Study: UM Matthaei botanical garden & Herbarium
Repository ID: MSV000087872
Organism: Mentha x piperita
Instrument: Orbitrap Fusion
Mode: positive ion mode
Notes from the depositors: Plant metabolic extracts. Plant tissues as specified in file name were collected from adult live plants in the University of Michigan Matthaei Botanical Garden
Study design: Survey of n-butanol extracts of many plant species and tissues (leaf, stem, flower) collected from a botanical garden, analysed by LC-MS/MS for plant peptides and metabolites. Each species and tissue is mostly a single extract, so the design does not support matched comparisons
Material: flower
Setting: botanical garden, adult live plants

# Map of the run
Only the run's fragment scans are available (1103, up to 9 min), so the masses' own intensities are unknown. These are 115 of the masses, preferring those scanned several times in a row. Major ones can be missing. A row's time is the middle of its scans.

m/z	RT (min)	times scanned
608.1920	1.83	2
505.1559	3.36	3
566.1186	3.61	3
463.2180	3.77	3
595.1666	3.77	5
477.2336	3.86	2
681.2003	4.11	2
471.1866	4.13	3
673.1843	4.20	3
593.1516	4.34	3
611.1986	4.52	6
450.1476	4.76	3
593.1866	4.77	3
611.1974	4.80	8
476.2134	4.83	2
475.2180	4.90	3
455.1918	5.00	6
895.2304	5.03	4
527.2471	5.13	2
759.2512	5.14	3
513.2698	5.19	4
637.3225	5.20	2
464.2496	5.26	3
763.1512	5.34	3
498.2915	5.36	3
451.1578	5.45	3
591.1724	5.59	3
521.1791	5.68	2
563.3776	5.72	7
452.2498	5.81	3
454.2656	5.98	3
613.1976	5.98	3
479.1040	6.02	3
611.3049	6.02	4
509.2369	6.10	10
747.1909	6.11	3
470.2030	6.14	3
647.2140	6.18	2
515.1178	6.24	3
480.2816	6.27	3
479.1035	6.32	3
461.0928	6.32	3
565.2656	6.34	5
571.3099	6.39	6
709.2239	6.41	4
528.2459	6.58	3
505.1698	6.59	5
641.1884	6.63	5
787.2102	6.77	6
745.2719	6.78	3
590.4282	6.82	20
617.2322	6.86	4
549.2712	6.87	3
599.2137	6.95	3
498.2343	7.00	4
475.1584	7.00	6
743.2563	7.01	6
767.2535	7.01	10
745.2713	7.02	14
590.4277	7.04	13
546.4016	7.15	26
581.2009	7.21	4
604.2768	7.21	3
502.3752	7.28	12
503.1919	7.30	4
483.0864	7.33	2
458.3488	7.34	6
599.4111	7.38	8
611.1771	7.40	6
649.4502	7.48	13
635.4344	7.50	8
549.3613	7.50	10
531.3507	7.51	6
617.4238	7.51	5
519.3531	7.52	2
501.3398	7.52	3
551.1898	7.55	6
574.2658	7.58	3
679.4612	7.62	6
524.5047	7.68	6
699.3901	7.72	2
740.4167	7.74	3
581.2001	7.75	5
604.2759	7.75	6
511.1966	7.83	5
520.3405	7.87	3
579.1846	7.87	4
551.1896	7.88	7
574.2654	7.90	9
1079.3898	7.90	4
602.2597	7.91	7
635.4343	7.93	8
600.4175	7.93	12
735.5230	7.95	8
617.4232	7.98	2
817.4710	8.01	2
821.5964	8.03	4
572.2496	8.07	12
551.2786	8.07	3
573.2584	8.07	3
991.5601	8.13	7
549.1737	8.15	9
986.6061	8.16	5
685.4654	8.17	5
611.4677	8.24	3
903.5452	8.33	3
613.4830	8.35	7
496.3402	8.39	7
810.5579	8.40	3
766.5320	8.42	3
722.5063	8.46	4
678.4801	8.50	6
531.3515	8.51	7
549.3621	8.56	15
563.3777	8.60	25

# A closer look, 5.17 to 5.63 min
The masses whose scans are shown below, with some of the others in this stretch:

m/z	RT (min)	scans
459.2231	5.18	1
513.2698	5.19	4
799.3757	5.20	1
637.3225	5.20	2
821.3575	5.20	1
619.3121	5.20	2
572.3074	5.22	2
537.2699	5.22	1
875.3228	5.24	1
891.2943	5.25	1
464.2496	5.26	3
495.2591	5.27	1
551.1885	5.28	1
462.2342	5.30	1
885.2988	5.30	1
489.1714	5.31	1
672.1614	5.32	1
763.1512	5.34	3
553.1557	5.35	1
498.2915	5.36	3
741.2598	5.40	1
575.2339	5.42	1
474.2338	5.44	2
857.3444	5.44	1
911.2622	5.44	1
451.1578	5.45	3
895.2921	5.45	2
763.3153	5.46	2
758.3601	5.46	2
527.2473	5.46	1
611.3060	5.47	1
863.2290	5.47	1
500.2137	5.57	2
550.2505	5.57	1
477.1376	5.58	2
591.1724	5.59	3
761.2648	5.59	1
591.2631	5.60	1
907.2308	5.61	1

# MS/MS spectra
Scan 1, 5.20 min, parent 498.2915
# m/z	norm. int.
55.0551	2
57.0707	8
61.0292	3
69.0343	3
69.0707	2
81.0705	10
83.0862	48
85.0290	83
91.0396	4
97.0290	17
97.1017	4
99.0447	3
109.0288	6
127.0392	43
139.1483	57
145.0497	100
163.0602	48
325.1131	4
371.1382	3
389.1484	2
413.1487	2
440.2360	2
Likely formula C22H40O11 ([M+NH4]+, ion C22H44NO11+).
Candidates for C22H40O11 [M+NH4]+, with the chance of each:
- 0.08 CC(C)=CCCC(C)CCOC1OC(CO)C(OC2OC(CO)C(O)C(O)C2O)C(O)C1O
- 0.04 CC1CCC(C(C)C)C(OC2OC(CO)C(O)C(O)C2OC2OC(CO)C(O)C(O)C2O)C1
- 0.88 none of these

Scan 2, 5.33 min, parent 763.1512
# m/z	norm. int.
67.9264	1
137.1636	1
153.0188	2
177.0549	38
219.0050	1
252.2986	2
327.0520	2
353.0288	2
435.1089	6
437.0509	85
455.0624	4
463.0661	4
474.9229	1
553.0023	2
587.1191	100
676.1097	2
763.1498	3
Likely formula C37H30O18 ([M+H]+, ion C37H31O18+).

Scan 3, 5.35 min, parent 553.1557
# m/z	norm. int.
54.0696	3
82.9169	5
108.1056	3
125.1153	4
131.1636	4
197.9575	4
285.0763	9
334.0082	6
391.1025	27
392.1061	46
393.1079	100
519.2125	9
Losses from the precursor: C6H10O5 to 391.1025. Best ion formula, uncertain: C25H29O14+. A better scan would help confirm this. Some main peaks are unassigned, so the spectrum may be mixed.

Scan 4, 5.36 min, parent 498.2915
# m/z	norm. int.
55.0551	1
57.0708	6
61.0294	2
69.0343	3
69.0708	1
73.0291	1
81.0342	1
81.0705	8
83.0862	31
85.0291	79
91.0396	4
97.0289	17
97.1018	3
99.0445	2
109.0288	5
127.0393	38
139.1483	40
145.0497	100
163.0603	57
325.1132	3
Likely formula C22H40O11 ([M+NH4]+, ion C22H44NO11+).
Candidates for C22H40O11 [M+NH4]+, with the chance of each:
- 0.08 CC(C)=CCCC(C)CCOC1OC(CO)C(OC2OC(CO)C(O)C(O)C2O)C(O)C1O
- 0.04 CC1CCC(C(C)C)C(OC2OC(CO)C(O)C(O)C2OC2OC(CO)C(O)C(O)C2O)C1
- 0.88 none of these

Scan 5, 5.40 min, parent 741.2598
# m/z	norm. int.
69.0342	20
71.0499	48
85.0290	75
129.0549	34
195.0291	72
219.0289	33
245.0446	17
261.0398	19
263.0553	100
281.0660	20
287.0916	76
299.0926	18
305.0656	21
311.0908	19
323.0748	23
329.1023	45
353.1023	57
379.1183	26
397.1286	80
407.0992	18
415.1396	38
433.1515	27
Likely formula C34H44O18 ([M+H]+, ion C34H45O18+). Class: Flavonoids.

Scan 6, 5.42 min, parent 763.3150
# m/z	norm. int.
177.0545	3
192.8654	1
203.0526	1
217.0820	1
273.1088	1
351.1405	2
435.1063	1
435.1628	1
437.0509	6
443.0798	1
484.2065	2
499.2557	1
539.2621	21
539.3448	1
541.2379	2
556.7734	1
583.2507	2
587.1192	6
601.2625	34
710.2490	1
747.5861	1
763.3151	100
Losses from the precursor: C6H10O5 to 601.2625. Likely formula C36H52O16 ([M+Na]+, ion C36H52NaO16+).

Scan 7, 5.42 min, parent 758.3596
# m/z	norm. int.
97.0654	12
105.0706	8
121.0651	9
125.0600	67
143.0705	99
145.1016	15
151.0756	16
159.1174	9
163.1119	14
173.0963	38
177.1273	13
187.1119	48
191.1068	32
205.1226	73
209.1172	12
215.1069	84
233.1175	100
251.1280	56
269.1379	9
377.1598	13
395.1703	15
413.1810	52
Elutes with scan 6, and the two masses fit one molecule, C36H52O16, as [M+Na]+ there and [M+NH4]+ here. That would make the ion C36H56NO16+.

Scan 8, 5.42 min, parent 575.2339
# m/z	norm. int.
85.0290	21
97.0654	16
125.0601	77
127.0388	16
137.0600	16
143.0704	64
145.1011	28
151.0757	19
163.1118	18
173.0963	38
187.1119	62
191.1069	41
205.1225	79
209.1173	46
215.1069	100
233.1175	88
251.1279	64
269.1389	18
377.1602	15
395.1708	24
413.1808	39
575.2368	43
The ion is C26H39O14+.

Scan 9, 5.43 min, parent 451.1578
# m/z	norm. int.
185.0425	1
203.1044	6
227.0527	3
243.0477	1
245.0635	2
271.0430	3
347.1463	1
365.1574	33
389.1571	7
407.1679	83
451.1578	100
Likely formula C20H28O10 ([M+Na]+, ion C20H28NaO10+).

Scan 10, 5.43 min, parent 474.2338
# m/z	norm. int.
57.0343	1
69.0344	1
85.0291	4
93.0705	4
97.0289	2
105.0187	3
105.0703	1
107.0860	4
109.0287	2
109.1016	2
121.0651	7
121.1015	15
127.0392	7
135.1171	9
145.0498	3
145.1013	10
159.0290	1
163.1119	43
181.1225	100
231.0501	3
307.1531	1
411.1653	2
Likely formula C22H32O10 ([M+NH4]+, ion C22H36NO10+).

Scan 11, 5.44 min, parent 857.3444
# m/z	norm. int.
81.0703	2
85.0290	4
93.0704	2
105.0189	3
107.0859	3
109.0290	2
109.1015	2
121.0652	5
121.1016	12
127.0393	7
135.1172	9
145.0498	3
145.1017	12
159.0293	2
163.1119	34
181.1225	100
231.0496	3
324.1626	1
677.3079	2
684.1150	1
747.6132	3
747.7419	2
Best ion formula, uncertain: C40H57O20+.

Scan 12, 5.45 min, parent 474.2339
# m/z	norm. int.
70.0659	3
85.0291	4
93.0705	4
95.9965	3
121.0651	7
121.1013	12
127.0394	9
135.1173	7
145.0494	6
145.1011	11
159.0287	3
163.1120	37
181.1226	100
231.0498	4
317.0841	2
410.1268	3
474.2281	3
Likely formula C22H32O10 ([M+NH4]+, ion C22H36NO10+).

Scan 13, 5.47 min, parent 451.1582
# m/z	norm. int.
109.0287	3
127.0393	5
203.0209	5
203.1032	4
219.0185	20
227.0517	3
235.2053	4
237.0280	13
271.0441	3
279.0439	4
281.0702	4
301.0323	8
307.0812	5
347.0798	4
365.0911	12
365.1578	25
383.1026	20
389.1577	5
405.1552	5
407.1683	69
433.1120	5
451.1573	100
Losses from the precursor: CO2 to 407.1683, C3H2O3 to 365.1578. Likely formula C20H28O10 ([M+Na]+, ion C20H28NaO10+). A better scan would help confirm this.

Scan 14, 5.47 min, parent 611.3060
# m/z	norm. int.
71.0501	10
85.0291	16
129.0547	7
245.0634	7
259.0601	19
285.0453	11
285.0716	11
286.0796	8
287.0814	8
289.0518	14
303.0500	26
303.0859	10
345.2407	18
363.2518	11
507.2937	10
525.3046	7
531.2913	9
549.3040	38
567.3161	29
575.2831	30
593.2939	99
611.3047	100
Likely formula C29H48O12 ([M+Na]+, ion C29H48NaO12+).

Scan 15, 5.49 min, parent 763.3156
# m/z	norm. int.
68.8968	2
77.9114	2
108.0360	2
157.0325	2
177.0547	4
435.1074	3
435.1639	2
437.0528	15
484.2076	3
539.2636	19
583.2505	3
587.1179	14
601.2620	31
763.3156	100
Losses from the precursor: C6H10O5 to 601.2620. Likely formula C36H52O16 ([M+Na]+, ion C36H52NaO16+).

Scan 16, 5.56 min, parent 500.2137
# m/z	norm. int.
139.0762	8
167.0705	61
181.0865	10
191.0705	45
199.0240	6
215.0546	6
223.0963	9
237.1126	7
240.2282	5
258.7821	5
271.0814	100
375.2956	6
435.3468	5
By mass alone: 139.0762 C8H11O2+. Tentative formulas, best first: C23H34NO11+ 0.64. The first would be C23H30O11 as [M+NH4]+.

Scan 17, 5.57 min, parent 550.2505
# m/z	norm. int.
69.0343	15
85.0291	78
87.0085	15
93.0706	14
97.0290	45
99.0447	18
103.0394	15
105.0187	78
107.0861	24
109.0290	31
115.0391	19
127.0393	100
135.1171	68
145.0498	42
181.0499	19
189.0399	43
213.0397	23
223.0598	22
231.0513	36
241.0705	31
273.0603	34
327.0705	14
Likely formula C24H36O13 ([M+NH4]+, ion C24H40NO13+).

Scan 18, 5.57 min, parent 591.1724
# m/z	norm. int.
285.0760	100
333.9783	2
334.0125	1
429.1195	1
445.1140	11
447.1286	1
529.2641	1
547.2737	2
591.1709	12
Losses from the precursor: C6H10O4 to 445.1140. Likely formula C28H30O14 ([M+H]+, ion C28H31O14+). A better scan would help confirm this.

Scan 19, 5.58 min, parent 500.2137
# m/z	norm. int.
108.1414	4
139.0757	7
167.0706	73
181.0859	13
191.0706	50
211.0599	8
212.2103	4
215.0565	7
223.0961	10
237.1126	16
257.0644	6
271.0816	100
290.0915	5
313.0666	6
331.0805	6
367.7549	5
Not annotated.

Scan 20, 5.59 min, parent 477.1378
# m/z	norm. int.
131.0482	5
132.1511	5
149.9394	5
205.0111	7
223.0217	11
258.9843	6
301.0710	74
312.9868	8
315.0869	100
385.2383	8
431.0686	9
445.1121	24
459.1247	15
Losses from the precursor: CH4O to 445.1121, C6H10O5 to 315.0869. The ion is C23H25O11+. A better scan would help confirm this.
Candidates for C23H24O11 [M+H]+, with the chance of each:
- 0.11 COc1c(OC2OC(CO)C(OC)C(O)C2O)cc2oc(-c3ccc(O)cc3)cc(=O)c2c1O
- 0.04 COc1cc2oc(-c3ccc(O)cc3)cc(=O)c2c(OC2OC(CO)C(O)C(O)C2O)c1OC
- 0.85 none of these

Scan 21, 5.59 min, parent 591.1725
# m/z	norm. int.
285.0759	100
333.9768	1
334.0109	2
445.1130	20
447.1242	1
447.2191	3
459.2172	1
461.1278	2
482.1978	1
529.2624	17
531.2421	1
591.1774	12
Likely formula C28H30O14 ([M+H]+, ion C28H31O14+). A better scan would help confirm this.

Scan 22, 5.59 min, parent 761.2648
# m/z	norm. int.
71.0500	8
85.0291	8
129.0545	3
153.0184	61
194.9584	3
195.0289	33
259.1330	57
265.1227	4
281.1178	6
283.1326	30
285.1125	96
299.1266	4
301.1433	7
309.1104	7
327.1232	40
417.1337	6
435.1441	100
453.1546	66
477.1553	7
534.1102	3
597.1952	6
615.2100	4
By mass alone: 85.0291 C4H5O2+, 71.0500 C4H7O+.

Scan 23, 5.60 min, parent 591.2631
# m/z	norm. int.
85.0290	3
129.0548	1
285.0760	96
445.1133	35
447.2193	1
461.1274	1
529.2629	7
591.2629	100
Likely formula C25H44O14 ([M+Na]+, ion C25H44NaO14+). Another ion of the same compound would help confirm this.

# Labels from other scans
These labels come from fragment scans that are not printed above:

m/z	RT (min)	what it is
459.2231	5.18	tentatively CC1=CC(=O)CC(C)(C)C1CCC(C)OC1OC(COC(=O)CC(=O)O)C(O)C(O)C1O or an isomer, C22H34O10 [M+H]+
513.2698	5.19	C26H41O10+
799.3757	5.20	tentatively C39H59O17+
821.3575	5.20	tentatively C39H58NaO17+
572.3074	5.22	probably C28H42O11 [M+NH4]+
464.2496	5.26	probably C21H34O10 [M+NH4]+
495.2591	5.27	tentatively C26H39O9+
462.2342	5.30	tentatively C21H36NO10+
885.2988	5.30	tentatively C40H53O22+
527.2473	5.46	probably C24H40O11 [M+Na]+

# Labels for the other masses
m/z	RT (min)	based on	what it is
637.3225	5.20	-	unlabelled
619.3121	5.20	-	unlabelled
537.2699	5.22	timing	probably [M+H-H2O]+ of the molecule that gives 572.3074 (C28H42O11)
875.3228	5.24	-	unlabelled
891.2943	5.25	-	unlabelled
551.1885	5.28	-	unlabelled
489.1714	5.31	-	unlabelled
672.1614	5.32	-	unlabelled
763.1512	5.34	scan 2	probably C37H30O18 [M+H]+
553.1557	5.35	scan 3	tentatively C25H29O14+ (the spectrum may be mixed)
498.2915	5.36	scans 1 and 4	probably C22H40O11 [M+NH4]+
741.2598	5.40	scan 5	probably C34H44O18 [M+H]+
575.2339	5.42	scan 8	C26H39O14+
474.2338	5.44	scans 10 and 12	probably C22H32O10 [M+NH4]+
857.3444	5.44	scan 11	tentatively C40H57O20+
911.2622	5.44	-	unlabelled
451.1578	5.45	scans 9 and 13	probably C20H28O10 [M+Na]+
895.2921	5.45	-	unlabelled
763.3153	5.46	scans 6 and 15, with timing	probably [M+Na]+ of the molecule that gives 758.3601 (C36H52O16)
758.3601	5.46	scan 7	probably C36H52O16 [M+NH4]+
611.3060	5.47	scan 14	probably C29H48O12 [M+Na]+
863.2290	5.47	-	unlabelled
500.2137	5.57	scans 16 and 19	unlabelled
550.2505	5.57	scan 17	probably C24H36O13 [M+NH4]+
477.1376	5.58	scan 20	probably C23H25O11+
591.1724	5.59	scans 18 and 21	probably C28H30O14 [M+H]+
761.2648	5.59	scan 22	unlabelled
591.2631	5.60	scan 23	probably C25H44O14 [M+Na]+
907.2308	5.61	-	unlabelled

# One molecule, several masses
- At 5.22 min, 2 masses probably come from one molecule, C28H42O11: 572.3074 [M+NH4]+ and 537.2699 [M+H-H2O]+.
- At 5.46 min, 2 masses probably come from one molecule, C36H52O16: 758.3601 [M+NH4]+ and 763.3153 [M+Na]+.